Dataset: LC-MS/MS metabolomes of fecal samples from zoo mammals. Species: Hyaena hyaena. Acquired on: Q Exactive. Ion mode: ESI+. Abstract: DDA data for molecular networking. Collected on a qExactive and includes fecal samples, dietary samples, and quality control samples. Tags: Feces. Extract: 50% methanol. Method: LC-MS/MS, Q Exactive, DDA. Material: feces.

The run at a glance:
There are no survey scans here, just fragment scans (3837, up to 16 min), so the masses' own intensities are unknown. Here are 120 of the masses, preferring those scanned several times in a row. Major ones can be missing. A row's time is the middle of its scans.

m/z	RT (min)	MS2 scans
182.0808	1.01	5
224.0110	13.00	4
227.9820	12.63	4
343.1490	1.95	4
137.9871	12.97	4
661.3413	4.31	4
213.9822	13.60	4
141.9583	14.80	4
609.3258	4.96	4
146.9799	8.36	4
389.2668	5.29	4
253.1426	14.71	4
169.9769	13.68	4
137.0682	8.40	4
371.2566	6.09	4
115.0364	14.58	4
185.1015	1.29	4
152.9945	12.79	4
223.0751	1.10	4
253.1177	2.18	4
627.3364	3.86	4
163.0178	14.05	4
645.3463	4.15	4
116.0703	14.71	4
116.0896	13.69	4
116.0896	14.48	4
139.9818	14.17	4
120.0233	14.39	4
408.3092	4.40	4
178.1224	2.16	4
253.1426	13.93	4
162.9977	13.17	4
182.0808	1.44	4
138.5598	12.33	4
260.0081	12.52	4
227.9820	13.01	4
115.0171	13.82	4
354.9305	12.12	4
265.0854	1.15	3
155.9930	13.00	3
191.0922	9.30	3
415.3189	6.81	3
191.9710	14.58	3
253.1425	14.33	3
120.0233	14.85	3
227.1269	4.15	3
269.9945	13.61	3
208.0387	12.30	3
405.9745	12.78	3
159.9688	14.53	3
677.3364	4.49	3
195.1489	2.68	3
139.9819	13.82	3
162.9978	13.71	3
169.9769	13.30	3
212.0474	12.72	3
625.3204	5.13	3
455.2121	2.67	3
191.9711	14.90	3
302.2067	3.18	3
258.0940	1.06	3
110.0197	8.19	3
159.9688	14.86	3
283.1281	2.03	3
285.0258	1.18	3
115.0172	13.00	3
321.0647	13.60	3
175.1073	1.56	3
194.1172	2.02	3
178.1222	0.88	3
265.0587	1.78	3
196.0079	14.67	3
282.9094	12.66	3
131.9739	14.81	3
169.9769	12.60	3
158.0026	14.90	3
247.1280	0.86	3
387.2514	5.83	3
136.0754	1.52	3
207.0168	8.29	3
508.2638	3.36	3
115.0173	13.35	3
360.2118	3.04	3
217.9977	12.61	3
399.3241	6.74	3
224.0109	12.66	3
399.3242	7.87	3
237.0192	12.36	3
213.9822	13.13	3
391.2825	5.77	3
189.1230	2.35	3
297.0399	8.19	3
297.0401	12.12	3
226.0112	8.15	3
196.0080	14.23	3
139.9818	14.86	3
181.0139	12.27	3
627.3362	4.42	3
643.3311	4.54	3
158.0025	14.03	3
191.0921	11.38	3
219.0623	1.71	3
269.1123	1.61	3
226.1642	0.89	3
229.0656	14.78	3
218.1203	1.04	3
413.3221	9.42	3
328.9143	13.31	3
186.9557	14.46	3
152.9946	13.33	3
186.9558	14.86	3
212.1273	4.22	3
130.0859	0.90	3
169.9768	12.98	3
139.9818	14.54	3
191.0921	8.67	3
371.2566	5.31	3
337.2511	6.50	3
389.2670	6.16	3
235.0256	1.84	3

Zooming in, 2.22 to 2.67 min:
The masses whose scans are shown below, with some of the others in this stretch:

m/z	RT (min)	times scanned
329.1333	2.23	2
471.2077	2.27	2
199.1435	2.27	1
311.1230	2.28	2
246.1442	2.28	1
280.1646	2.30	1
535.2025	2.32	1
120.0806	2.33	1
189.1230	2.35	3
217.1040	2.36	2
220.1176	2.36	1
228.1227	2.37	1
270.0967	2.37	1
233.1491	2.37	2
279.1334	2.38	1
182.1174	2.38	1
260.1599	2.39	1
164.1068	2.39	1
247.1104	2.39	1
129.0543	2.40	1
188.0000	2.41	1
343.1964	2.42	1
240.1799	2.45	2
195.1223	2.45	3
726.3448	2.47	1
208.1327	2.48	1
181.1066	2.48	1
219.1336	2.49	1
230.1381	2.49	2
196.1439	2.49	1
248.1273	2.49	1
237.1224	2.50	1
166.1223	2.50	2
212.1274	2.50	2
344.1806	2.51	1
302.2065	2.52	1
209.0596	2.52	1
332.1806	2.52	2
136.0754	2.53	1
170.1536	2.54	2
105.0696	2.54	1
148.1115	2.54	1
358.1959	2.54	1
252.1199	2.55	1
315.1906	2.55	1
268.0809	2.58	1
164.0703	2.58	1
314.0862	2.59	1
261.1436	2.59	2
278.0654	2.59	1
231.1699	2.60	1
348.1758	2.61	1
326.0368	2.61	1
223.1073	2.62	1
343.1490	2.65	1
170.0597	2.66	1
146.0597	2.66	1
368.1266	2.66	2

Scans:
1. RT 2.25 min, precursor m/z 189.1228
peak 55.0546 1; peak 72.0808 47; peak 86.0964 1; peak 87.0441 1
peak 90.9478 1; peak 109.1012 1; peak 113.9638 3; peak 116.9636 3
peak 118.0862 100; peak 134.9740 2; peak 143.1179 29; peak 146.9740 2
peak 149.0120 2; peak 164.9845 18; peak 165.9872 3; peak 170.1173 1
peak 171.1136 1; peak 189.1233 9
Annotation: Ion C8H17N2O3+, likely [M+H]+ of C8H16N2O3; structure open. (p = 0.96). Likely class: Carboxylic acids and derivatives.
Peak formulas, by exact mass:
  m/z 189.1233 precursor
  m/z 143.1179 C7H15N2O+ loss of CH2O2
  m/z 118.0862 C5H12NO2+ loss of C3H5NO
  m/z 72.0808 C4H10N+ loss of C4H7NO3

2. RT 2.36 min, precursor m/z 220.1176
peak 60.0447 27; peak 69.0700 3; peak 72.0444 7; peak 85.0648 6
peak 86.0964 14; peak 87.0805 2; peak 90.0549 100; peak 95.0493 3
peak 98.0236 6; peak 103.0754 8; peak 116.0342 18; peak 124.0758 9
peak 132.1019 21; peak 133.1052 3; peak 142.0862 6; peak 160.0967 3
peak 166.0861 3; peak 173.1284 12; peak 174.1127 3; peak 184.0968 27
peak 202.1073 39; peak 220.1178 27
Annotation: [M+H]+, C9H17NO5, CC(C)(CO)C(O)C(=O)NCCC(=O)O, pantothenic acid [level 2]. Belongs to Organooxygen compounds.
Peak formulas, by exact mass:
  m/z 220.1178 precursor
  m/z 202.1073 C9H16NO4+ loss of H2O
  m/z 184.0968 C9H14NO3+ loss of 2 H2O
  m/z 174.1127 C8H16NO3+ loss of CH2O2
  m/z 166.0861 C9H12NO2+ loss of 3 H2O
  m/z 160.0967 C7H14NO3+ (piece *CNC(=O)C(O)C(C)(C)CO)
  m/z 142.0862 C7H12NO2+ loss of C2H6O3
  m/z 124.0758 C7H10NO+
  m/z 116.0342 C4H6NO3+ (piece *C(=O)NCCC(=O)O)
  m/z 103.0754 C5H11O2+ (piece *C(O)C(C)(C)CO)
  m/z 98.0236 C4H4NO2+
  m/z 95.0493 C6H7O+
  m/z 90.0549 C3H8NO2+ loss of C6H10O3
  m/z 87.0805 C5H11O+ loss of C4H7NO4
  m/z 86.0964 C5H12N+ loss of C4H6O5
  m/z 85.0648 C5H9O+ loss of C4H9NO4
  m/z 72.0444 C3H6NO+ loss of C6H12O4
  m/z 69.0700 C5H9+ loss of C4H9NO5

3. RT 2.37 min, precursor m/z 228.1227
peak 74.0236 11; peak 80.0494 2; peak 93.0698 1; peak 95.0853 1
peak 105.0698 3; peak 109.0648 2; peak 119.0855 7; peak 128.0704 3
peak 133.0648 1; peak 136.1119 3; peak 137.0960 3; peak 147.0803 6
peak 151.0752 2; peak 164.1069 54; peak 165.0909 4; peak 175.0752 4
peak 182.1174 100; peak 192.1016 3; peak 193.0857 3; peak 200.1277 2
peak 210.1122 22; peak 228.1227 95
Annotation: Ion C11H18NO4+, likely [M+H]+ of C11H17NO4; structure open. (p = 0.94).
Peak formulas, by exact mass:
  m/z 228.1227 precursor
  m/z 210.1122 C11H16NO3+ loss of H2O
  m/z 182.1174 C10H16NO2+ loss of CH2O2
  m/z 175.0752 C11H11O2+ loss of 2 H2O + NH3
  m/z 165.0909 C10H13O2+ loss of CH5NO2
  m/z 164.1069 C10H14NO+ loss of CH2O2 + H2O
  m/z 147.0803 C10H11O+
  m/z 119.0855 C9H11+ loss of C2H7NO4
  m/z 74.0236 C2H4NO2+ loss of C9H14O2

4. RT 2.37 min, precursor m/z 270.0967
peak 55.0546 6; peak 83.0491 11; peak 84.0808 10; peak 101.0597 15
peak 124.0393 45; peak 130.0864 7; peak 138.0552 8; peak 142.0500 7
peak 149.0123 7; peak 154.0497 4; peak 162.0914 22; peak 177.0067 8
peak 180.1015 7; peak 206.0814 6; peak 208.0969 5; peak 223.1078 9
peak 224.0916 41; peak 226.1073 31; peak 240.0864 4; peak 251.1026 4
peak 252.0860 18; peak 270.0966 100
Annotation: Ion C12H16NO6+, likely [M+H]+ of C12H15NO6; structure open. (p = 0.70).
Peak formulas, by exact mass:
  m/z 270.0966 precursor
  m/z 252.0860 C12H14NO5+ loss of H2O
  m/z 240.0864 C11H14NO5+ loss of CH2O
  m/z 226.1073 C11H16NO4+ loss of CO2
  m/z 224.0916 C11H14NO4+ loss of CH2O2
  m/z 208.0969 C11H14NO3+ loss of CH2O3
  m/z 206.0814 C11H12NO3+ loss of CH2O2 + H2O
  m/z 180.1015 C10H14NO2+ loss of C2H2O4
  m/z 162.0914 C10H12NO+ loss of C2H4O5
  m/z 154.0497 C7H8NO3+ loss of C5H8O3
  m/z 142.0500 C6H8NO3+ loss of C6H8O3
  m/z 138.0552 C7H8NO2+ loss of C5H8O4
  m/z 130.0864 C6H12NO2+ loss of C6H4O4
  m/z 124.0393 C6H6NO2+ loss of C6H10O4
  m/z 101.0597 C5H9O2+ loss of C7H7NO4
  m/z 84.0808 C5H10N+ loss of C7H6O6
  m/z 83.0491 C5H7O+ loss of C7H9NO5
  m/z 55.0546 C4H7+
Possible structures for C12H15NO6 [M+H]+ (probability):
  O=C(O)CC12OC3C=CCOC3C1CNC2C(=O)O 0.08
  O=Cc1ccc(CO)n1C(CCCC(=O)O)C(=O)O (in silico) 0.05
  not listed 0.87

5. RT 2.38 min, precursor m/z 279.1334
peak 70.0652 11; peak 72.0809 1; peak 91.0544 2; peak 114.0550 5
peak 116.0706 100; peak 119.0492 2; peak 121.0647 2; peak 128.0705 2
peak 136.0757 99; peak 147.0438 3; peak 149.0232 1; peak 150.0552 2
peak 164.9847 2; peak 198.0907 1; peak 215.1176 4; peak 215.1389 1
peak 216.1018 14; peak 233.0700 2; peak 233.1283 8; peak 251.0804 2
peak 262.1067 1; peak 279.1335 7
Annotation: [M+H]+, C14H18N2O4, C(=O)(C(N)Cc1ccc(O)cc1)N1CCCC1C(=O)O, tyrosyl-proline [level 2]. Compound class: Carboxylic acids and derivatives.
Peak formulas, by exact mass:
  m/z 279.1335 precursor
  m/z 262.1067 C14H16NO4+ loss of NH3
  m/z 147.0438 C9H7O2+ loss of C5H12N2O2
  m/z 136.0757 C8H10NO+ tyrosine immonium
  m/z 121.0647 C8H9O+ loss of C6H10N2O3
  m/z 119.0492 C8H7O+ loss of C6H12N2O3
  m/z 116.0706 C5H10NO2+ (piece *N1CCCC1C(=O)O)
  m/z 114.0550 C5H8NO2+ (piece *N1CCCC1C(=O)O)
  m/z 91.0544 C7H7+ benzyl/tropylium
  m/z 70.0652 C4H8N+ pyrrolinium (proline/pyrrolidine immonium)

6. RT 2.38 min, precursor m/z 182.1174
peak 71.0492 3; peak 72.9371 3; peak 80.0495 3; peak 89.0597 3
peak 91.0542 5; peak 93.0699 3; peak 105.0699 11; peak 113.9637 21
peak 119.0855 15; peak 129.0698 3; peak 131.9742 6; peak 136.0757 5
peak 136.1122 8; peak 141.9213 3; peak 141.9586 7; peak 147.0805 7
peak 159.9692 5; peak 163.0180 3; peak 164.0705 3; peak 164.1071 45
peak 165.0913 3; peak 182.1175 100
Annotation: The ion is C10H16NO2+. (p = 0.98).
Peak formulas, by exact mass:
  m/z 182.1175 precursor
  m/z 165.0913 C10H13O2+ loss of NH3
  m/z 164.1071 C10H14NO+ loss of H2O
  m/z 147.0805 C10H11O+ loss of H2O + NH3
  m/z 136.1122 C9H14N+ loss of CH2O2
  m/z 136.0757 C8H10NO+ loss of C2H6O
  m/z 129.0698 C10H9+ loss of 2 H2O + NH3
  m/z 119.0855 C9H11+ loss of CH5NO2
  m/z 105.0699 C8H9+ loss of C2H7NO2
  m/z 93.0699 C7H9+ loss of C3H7NO2
  m/z 91.0542 C7H7+ loss of C3H9NO2
  m/z 80.0495 C5H6N+ loss of C5H10O2
  m/z 71.0492 C4H7O+ loss of C6H9NO
Possible structures for C10H15NO2 [M+H]+ (probability):
  Etilefrine, CCNCC(O)c1cccc(O)c1 0.10
  10-hydroxy-3-azatricyclo[6.2.1.02,7]undecan-4-one, O=C1CCC2C3CC(O)C(C3)C2N1 0.05
  not listed 0.85

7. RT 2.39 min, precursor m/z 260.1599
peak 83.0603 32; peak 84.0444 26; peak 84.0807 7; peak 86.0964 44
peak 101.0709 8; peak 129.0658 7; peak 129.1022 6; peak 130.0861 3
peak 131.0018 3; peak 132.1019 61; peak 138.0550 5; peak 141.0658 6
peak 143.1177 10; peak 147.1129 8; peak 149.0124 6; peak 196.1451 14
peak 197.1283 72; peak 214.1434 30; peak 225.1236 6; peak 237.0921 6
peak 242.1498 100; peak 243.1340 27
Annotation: Ion C11H22N3O4+, likely [M+H]+ of C11H21N3O4; structure open. (p = 0.97). Likely class: Carboxylic acids and derivatives.
Peak formulas, by exact mass:
  m/z 243.1340 C11H19N2O4+ loss of NH3
  m/z 242.1498 C11H20N3O3+ loss of H2O
  m/z 225.1236 C11H17N2O3+ loss of H2O + NH3
  m/z 197.1283 C10H17N2O2+ loss of CH5NO2
  m/z 196.1451 C10H18N3O+ loss of CH2O2 + H2O
  m/z 147.1129 C6H15N2O2+ loss of C5H7NO2
  m/z 143.1177 C7H15N2O+ loss of C4H7NO3
  m/z 141.0658 C6H9N2O2+ loss of C5H13NO2
  m/z 138.0550 C7H8NO2+
  m/z 132.1019 C6H14NO2+ loss of C5H8N2O2
  m/z 129.1022 C6H13N2O+ loss of C5H9NO3
  m/z 129.0658 C5H9N2O2+ loss of C6H13NO2
  m/z 101.0709 C4H9N2O+ loss of C7H13NO3
  m/z 86.0964 C5H12N+ loss of C6H10N2O4
  m/z 84.0807 C5H10N+ loss of C6H12N2O4
  m/z 84.0444 C4H6NO+ loss of C7H16N2O3
  m/z 83.0603 C4H7N2+ loss of C7H15NO4
Possible structures for C11H21N3O4 [M+H]+ (probability):
  Gln-Ile, CCC(C)C(NC(=O)C(N)CCC(N)=O)C(=O)O 0.10
  Gln-Leu, CC(C)CC(NC(=O)C(N)CCC(N)=O)C(=O)O 0.06
  not listed 0.84

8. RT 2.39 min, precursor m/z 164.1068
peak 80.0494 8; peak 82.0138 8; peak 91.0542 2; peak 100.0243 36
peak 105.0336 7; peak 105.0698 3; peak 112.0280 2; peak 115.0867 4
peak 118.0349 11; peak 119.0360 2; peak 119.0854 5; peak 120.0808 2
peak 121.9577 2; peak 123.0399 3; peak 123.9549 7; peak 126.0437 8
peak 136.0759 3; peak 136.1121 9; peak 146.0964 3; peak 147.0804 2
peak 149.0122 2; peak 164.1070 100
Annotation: Ion formula probably C10H14NO+. This ion alone may not settle the call.

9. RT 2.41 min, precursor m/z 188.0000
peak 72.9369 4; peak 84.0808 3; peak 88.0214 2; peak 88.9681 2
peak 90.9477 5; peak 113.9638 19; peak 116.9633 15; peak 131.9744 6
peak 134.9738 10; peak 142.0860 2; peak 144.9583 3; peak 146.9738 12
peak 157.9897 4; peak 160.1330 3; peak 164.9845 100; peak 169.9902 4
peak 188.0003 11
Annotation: Likely inorganic or metal-containing ion. (p = 0.80)

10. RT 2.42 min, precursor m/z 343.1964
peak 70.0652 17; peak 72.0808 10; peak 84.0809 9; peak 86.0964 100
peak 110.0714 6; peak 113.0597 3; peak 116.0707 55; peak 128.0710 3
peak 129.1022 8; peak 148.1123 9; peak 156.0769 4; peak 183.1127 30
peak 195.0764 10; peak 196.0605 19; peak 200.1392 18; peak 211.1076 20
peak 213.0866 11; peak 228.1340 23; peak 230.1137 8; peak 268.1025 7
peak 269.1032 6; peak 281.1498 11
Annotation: Tentatively Leu-Asn-Pro, CC(C)CC(N)C(=O)NC(CC(N)=O)C(=O)N1CCCC1C(=O)O or a related isomer (C15H26N4O5, [M+H]+). (p = 0.51). Likely class: Polypeptides.
Peak formulas, by exact mass:
  m/z 281.1498 C14H21N2O4+ loss of CH6N2O
  m/z 230.1137 C9H16N3O4+ loss of C6H11NO
  m/z 228.1340 C10H18N3O3+ loss of C5H9NO2
  m/z 213.0866 C9H13N2O4+ loss of C6H14N2O
  m/z 211.1076 C10H15N2O3+ loss of C5H12N2O2
  m/z 200.1392 C9H18N3O2+ loss of C6H9NO3
  m/z 196.0605 C9H10NO4+ loss of C6H17N3O
  m/z 195.0764 C9H11N2O3+ loss of C6H16N2O2
  m/z 183.1127 C9H15N2O2+ loss of C6H12N2O3
  m/z 148.1123 C10H14N+ loss of C5H13N3O5
  m/z 129.1022 C6H13N2O+
  m/z 116.0707 C5H10NO2+
  m/z 110.0714 C5H8N3+
  m/z 86.0964 C5H12N+
  m/z 84.0809 C5H10N+
  m/z 72.0808 C4H10N+
  m/z 70.0652 C4H8N+

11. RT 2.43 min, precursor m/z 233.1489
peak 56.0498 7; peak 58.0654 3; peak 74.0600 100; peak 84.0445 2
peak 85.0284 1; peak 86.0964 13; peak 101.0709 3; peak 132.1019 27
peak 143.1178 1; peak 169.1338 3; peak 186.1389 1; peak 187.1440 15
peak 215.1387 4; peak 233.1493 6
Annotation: Ion C10H21N2O4+, likely [M+H]+ of C10H20N2O4; structure open. (p = 0.99). Likely class: Carboxylic acids and derivatives.
Peak formulas, by exact mass:
  m/z 233.1493 precursor
  m/z 187.1440 C9H19N2O2+ loss of CH2O2
  m/z 132.1019 C6H14NO2+ loss of C4H7NO2
  m/z 86.0964 C5H12N+ loss of C5H9NO4
  m/z 74.0600 C3H8NO+ loss of C7H13NO3
  m/z 56.0498 C3H6N+ loss of C7H15NO4

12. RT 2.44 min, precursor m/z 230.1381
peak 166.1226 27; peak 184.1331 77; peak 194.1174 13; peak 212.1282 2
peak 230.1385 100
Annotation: Ion C11H20NO4+, likely [M+H]+ of C11H19NO4; structure open. (p = 0.98). Likely class: Carboxylic acids and derivatives.
Peak formulas, by exact mass:
  m/z 230.1385 precursor
  m/z 194.1174 C11H16NO2+ loss of 2 H2O
  m/z 184.1331 C10H18NO2+ loss of CH2O2
  m/z 166.1226 C10H16NO+ loss of CH2O2 + H2O
Possible structures for C11H19NO4 [M+H]+ (probability):
  1-(5-carboxypentyl)pyrrolidine-2-carboxylic acid, O=C(O)CCCCCN1CCCC1C(=O)O 0.24
  CC(C)CC(C(=O)O)N1CCCC1C(=O)O 0.13
  O=C(O)CCCC(NC1CCCC1)C(=O)O 0.05
  C=CCCCNC(CCCC(=O)O)C(=O)O (in silico) 0.03
  not listed 0.55

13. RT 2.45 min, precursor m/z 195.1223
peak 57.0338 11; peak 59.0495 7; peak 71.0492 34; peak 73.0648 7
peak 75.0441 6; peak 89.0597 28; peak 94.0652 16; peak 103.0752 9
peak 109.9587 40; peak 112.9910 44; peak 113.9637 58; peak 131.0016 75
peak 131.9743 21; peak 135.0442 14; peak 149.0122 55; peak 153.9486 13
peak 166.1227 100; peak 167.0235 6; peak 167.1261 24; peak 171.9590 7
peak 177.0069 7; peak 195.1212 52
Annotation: Ion formula probably C8H19O5+. Some main peaks are unassigned, so the spectrum may be mixed.

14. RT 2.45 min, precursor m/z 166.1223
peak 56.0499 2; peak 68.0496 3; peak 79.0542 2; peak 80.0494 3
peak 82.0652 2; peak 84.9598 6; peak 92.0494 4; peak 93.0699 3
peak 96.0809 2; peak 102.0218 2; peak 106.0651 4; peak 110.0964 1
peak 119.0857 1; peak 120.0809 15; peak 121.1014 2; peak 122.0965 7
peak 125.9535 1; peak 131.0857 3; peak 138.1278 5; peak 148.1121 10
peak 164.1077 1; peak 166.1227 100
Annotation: Ion formula probably C10H16NO+. (p = 0.86).
Peak formulas, by exact mass:
  m/z 166.1227 precursor
  m/z 148.1121 C10H14N+ loss of H2O
  m/z 138.1278 C9H16N+ loss of CO
  m/z 131.0857 C10H11+ loss of H2O + NH3
  m/z 122.0965 C8H12N+ loss of C2H4O
  m/z 121.1014 C9H13+ loss of CH3NO
  m/z 120.0809 C8H10N+ loss of C2H6O
  m/z 119.0857 C9H11+ loss of CH5NO
  m/z 110.0964 C7H12N+ loss of C3H4O
  m/z 106.0651 C7H8N+ loss of C3H8O
  m/z 96.0809 C6H10N+ loss of C4H6O
  m/z 93.0699 C7H9+ loss of C3H7NO
  m/z 92.0494 C6H6N+ loss of C4H10O
  m/z 82.0652 C5H8N+ loss of C5H8O
  m/z 80.0494 C5H6N+ loss of C5H10O
  m/z 79.0542 C6H7+ loss of C4H9NO
  m/z 68.0496 C4H6N+ loss of C6H10O
  m/z 56.0499 C3H6N+ loss of C7H10O

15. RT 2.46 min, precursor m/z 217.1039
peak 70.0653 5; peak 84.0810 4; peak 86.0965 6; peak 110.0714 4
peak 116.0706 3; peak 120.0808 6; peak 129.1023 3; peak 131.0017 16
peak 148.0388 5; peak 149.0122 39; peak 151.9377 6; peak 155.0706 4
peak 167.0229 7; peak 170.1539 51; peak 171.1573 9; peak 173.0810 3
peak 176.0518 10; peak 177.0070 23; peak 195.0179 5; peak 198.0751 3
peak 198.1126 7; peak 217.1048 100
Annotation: Low-mass fragments fit 173.0810 C8H13O4+.

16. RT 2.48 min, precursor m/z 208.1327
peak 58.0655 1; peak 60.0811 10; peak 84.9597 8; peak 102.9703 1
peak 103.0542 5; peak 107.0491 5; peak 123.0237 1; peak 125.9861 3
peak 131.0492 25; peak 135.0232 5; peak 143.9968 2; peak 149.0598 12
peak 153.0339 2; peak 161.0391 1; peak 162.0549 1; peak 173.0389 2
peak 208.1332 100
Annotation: The ion is C12H18NO2+. (p = 1.00).
Peak formulas, by exact mass:
  m/z 208.1332 precursor
  m/z 149.0598 C9H9O2+ loss of C3H9N
  m/z 131.0492 C9H7O+
  m/z 107.0491 C7H7O+ loss of C5H11NO
  m/z 103.0542 C8H7+ loss of C4H11NO2
  m/z 60.0811 C3H10N+ loss of C9H8O2
  m/z 58.0655 C3H8N+ loss of C9H10O2

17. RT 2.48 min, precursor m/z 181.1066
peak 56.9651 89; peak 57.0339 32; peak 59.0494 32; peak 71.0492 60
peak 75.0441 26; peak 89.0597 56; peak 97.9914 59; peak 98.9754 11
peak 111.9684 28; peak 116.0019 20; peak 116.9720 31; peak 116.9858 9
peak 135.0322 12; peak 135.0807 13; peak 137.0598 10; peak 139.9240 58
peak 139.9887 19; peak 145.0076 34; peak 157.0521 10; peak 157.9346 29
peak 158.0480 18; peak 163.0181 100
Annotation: Ion C7H17O5+, likely [M+H]+ of C7H16O5; structure open. Some main peaks are unassigned, so the spectrum may be mixed.

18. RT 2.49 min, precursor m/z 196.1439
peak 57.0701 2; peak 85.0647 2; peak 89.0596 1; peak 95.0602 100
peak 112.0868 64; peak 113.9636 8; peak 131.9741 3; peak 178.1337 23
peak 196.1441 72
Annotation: Ion C10H18N3O+, likely [M+H]+ of C10H17N3O; structure open. (p = 0.99). Likely class: Fatty Acyls.
Peak formulas, by exact mass:
  m/z 196.1441 precursor
  m/z 178.1337 C10H16N3+ loss of H2O
  m/z 112.0868 C5H10N3+ loss of C5H8O
  m/z 95.0602 C5H7N2+ loss of C5H11NO

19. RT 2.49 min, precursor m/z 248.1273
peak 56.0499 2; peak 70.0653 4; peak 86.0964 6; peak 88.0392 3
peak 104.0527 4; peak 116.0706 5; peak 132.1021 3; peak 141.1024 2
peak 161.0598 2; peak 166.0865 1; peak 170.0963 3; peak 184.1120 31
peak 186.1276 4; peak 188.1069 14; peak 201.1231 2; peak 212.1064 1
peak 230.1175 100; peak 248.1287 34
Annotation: Ion C14H18NO3+, likely [M+H]+ of C14H17NO3; structure open. (p = 0.89).
Peak formulas, by exact mass:
  m/z 248.1287 precursor
  m/z 230.1175 C14H16NO2+ loss of H2O
  m/z 188.1069 C12H14NO+ loss of C2H4O2
  m/z 186.1276 C13H16N+ loss of CH2O3
  m/z 184.1120 C13H14N+ loss of CH2O2 + H2O
  m/z 116.0706 C5H10NO2+ loss of C9H8O
  m/z 86.0964 C5H12N+ loss of C9H6O3

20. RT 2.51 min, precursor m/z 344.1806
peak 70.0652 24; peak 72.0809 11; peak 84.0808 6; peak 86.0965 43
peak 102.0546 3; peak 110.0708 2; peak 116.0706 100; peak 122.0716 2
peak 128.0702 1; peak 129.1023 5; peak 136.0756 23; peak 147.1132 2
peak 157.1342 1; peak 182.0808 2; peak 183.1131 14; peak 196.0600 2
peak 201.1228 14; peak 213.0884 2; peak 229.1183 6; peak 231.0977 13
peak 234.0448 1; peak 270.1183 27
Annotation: Ion C15H26N3O6+, likely [M+H]+ of C15H25N3O6; structure open. (p = 0.95). Likely class: Polypeptides.
Peak formulas, by exact mass:
  m/z 231.0977 C9H15N2O5+ loss of C6H11NO
  m/z 229.1183 C10H17N2O4+ loss of C5H9NO2
  m/z 201.1228 C9H17N2O3+ loss of C6H9NO3
  m/z 183.1131 C9H15N2O2+ loss of C6H11NO4
  m/z 136.0756 C8H10NO+
  m/z 129.1023 C6H13N2O+
  m/z 116.0706 C5H10NO2+
  m/z 86.0965 C5H12N+
  m/z 84.0808 C5H10N+
  m/z 72.0809 C4H10N+
  m/z 70.0652 C4H8N+
Possible structures for C15H25N3O6 [M+H]+ (probability):
  Ile-Asp-Pro, CCC(C)C(N)C(=O)NC(CC(=O)O)C(=O)N1CCCC1C(=O)O 0.18
  Leu-Asp-Pro, CC(C)CC(N)C(=O)NC(CC(=O)O)C(=O)N1CCCC1C(=O)O 0.17
  not listed 0.65

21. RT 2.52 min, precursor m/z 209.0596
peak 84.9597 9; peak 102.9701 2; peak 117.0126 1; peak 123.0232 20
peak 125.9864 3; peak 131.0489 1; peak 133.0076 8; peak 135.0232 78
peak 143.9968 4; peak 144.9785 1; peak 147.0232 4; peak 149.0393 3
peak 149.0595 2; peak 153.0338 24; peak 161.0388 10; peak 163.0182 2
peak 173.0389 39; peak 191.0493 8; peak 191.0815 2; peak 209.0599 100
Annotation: Ion formula probably C14H9O2+. A better scan would help confirm this. (p = 0.54)

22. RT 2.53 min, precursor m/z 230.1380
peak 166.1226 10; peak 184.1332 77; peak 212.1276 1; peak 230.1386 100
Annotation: Ion C11H20NO4+, likely [M+H]+ of C11H19NO4; structure open. (p = 0.90). Likely class: Carboxylic acids and derivatives.
Peak formulas, by exact mass:
  m/z 230.1386 precursor
  m/z 184.1332 C10H18NO2+ loss of CH2O2
  m/z 166.1226 C10H16NO+ loss of CH2O2 + H2O
Possible structures for C11H19NO4 [M+H]+ (probability):
  4-butan-2-yl-3-(carboxymethyl)pyrrolidine-2-carboxylic acid, CCC(C)C1CNC(C(=O)O)C1CC(=O)O 0.10
  CCC(C(=O)O)N1CC(CCCO)CC1=O (in silico) 0.07
  CCC(C(=O)O)N1CC(CC(C)O)CC1=O 0.05
  not listed 0.78

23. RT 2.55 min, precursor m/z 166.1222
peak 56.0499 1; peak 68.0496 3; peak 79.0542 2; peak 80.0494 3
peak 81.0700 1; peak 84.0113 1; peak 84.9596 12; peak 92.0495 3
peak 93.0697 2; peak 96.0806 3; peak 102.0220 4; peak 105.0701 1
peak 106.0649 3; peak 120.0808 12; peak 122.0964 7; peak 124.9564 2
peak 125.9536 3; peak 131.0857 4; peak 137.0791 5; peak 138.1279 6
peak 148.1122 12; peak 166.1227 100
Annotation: Ion formula probably C10H16NO+. (p = 0.86).
Peak formulas, by exact mass:
  m/z 166.1227 precursor
  m/z 148.1122 C10H14N+ loss of H2O
  m/z 138.1279 C9H16N+ loss of CO
  m/z 131.0857 C10H11+ loss of H2O + NH3
  m/z 122.0964 C8H12N+ loss of C2H4O
  m/z 120.0808 C8H10N+ loss of C2H6O
  m/z 106.0649 C7H8N+ loss of C3H8O
  m/z 105.0701 C8H9+ loss of C2H7NO
  m/z 96.0806 C6H10N+ loss of C4H6O
  m/z 93.0697 C7H9+ loss of C3H7NO
  m/z 92.0495 C6H6N+ loss of C4H10O
  m/z 81.0700 C6H9+ loss of C4H7NO
  m/z 80.0494 C5H6N+ loss of C5H10O
  m/z 79.0542 C6H7+ loss of C4H9NO
  m/z 68.0496 C4H6N+ loss of C6H10O
  m/z 56.0499 C3H6N+ loss of C7H10O

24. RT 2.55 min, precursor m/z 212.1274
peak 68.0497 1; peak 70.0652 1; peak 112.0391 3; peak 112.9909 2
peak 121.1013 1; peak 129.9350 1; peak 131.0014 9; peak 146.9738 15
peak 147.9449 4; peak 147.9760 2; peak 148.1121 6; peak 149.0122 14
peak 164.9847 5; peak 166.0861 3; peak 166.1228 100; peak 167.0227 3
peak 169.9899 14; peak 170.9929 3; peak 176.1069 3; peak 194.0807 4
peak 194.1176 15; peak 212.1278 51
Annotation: Elutes with scan 12, and the two masses fit one molecule, C11H19NO4, as [M+H]+ there and [M+H-H2O]+ here. That would make the ion C11H18NO3+.
Peak formulas, by exact mass:
  m/z 212.1278 precursor
  m/z 194.1176 C11H16NO2+ loss of H2O
  m/z 166.1228 C10H16NO+ loss of CH2O2
  m/z 148.1121 C10H14N+ loss of CH2O2 + H2O

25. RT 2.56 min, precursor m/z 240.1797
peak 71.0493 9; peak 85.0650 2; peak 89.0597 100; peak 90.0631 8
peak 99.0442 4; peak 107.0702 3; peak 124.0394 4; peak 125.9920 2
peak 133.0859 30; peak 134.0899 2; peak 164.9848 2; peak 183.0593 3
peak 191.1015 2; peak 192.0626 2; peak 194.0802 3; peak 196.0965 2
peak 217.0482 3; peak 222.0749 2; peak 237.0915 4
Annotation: Ion formula probably C10H26NO5+. (p = 0.66).
Peak formulas, by exact mass:
  m/z 99.0442 C5H7O2+
  m/z 89.0597 C4H9O2+
  m/z 71.0493 C4H7O+
Possible structures for C10H22O5 [M+NH4]+ (probability):
  3,6,9,12-Tetraoxatetradecan-1-ol, CCOCCOCCOCCOCCO 0.48
  not listed 0.52

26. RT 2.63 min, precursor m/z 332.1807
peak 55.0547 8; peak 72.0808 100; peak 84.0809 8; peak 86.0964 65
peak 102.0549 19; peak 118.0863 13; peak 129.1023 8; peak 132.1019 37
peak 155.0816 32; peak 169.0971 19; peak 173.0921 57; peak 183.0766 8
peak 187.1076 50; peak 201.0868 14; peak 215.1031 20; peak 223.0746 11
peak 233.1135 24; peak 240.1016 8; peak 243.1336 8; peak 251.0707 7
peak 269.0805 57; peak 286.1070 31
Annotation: Ion C14H26N3O6+, likely [M+H]+ of C14H25N3O6; structure open. (p = 0.96).
Peak formulas, by exact mass:
  m/z 243.1336 C11H19N2O4+ loss of C3H7NO2
  m/z 233.1135 C9H17N2O5+ loss of C5H9NO
  m/z 215.1031 C9H15N2O4+ loss of C5H11NO2
  m/z 201.0868 C8H13N2O4+ loss of C6H13NO2
  m/z 187.1076 C8H15N2O3+ loss of C6H11NO3
  m/z 183.0766 C8H11N2O3+ loss of C6H15NO3
  m/z 173.0921 C7H13N2O3+ loss of C7H13NO3
  m/z 169.0971 C8H13N2O2+ loss of C6H13NO4
  m/z 155.0816 C7H11N2O2+ loss of C7H15NO4
  m/z 132.1019 C6H14NO2+
  m/z 129.1023 C6H13N2O+
  m/z 118.0863 C5H12NO2+
  m/z 102.0549 C4H8NO2+
  m/z 86.0964 C5H12N+
  m/z 84.0809 C5H10N+
  m/z 72.0808 C4H10N+
  m/z 55.0547 C4H7+

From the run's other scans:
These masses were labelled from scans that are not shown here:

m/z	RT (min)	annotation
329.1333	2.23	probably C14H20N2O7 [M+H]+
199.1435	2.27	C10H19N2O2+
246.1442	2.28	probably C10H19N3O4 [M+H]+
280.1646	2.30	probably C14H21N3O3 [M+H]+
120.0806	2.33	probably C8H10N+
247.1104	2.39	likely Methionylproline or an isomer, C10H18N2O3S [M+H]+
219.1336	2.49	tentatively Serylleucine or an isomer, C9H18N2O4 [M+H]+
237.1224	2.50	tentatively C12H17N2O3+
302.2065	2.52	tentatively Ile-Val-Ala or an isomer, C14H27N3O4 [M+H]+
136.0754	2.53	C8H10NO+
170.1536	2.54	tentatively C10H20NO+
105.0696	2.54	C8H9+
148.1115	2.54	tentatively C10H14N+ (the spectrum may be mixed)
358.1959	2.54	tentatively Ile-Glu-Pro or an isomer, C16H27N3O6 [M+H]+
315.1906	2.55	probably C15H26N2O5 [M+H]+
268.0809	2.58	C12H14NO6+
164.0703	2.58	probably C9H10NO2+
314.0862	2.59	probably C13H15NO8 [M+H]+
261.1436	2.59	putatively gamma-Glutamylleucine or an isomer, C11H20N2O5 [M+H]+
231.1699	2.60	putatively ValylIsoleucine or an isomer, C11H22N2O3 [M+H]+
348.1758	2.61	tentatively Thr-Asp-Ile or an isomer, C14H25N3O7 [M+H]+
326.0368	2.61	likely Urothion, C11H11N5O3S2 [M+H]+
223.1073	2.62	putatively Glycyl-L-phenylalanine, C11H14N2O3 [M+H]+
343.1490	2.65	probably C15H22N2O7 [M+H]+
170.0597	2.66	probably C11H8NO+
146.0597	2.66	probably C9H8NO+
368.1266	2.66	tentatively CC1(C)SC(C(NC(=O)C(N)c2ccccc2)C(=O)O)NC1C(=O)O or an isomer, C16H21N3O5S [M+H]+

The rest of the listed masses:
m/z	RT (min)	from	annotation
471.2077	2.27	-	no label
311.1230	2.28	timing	probably [M+H-H2O]+ of the molecule that gives 329.1333 (C14H20N2O7)
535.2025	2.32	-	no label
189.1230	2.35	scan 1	probably C8H16N2O3 [M+H]+
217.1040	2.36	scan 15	no label
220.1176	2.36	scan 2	putatively pantothenic acid, C9H17NO5 [M+H]+
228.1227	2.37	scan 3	probably C11H17NO4 [M+H]+
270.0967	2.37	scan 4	probably C12H15NO6 [M+H]+
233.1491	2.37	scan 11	probably C10H20N2O4 [M+H]+
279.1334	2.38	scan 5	putatively tyrosyl-proline, C14H18N2O4 [M+H]+
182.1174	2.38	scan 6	C10H16NO2+
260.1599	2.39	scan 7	probably C11H21N3O4 [M+H]+
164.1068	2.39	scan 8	tentatively C10H14NO+
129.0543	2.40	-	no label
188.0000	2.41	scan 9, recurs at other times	probably an inorganic or metal-containing ion (perhaps background, or a peak's tail)
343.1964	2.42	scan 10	tentatively Leu-Asn-Pro or an isomer, C15H26N4O5 [M+H]+
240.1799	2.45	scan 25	tentatively C10H26NO5+
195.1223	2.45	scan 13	tentatively C8H19O5+ (the spectrum may be mixed)
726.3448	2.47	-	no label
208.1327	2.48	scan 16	C12H18NO2+
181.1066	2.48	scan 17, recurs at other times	probably C7H16O5 [M+H]+ (the spectrum may be mixed) (perhaps background, or a peak's tail)
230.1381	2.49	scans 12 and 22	probably C11H19NO4 [M+H]+
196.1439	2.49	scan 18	probably C10H17N3O [M+H]+
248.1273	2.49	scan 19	probably C14H17NO3 [M+H]+
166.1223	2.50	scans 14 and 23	tentatively C10H16NO+
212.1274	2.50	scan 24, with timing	probably [M+H-H2O]+ of the molecule that gives 230.1381 (C11H19NO4)
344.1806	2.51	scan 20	probably C15H25N3O6 [M+H]+
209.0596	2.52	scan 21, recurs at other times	tentatively C14H9O2+ (perhaps background, or a peak's tail)
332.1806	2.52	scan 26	probably C14H25N3O6 [M+H]+
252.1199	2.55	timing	probably [M+Na]+ of the molecule that gives 230.1381 (C11H19NO4)
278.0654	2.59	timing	probably [M+H-2H2O]+ of the molecule that gives 314.0862 (C13H15NO8)

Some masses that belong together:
- At 2.23 min, 2 masses probably come from one molecule, C14H20N2O7: 329.1333 [M+H]+ and 311.1230 [M+H-H2O]+.
- At 2.49 min, 3 masses probably come from one molecule, C11H19NO4: 230.1381 [M+H]+, 252.1199 [M+Na]+ and 212.1274 [M+H-H2O]+.
- At 2.59 min, 2 masses probably come from one molecule, C13H15NO8: 314.0862 [M+H]+ and 278.0654 [M+H-2H2O]+.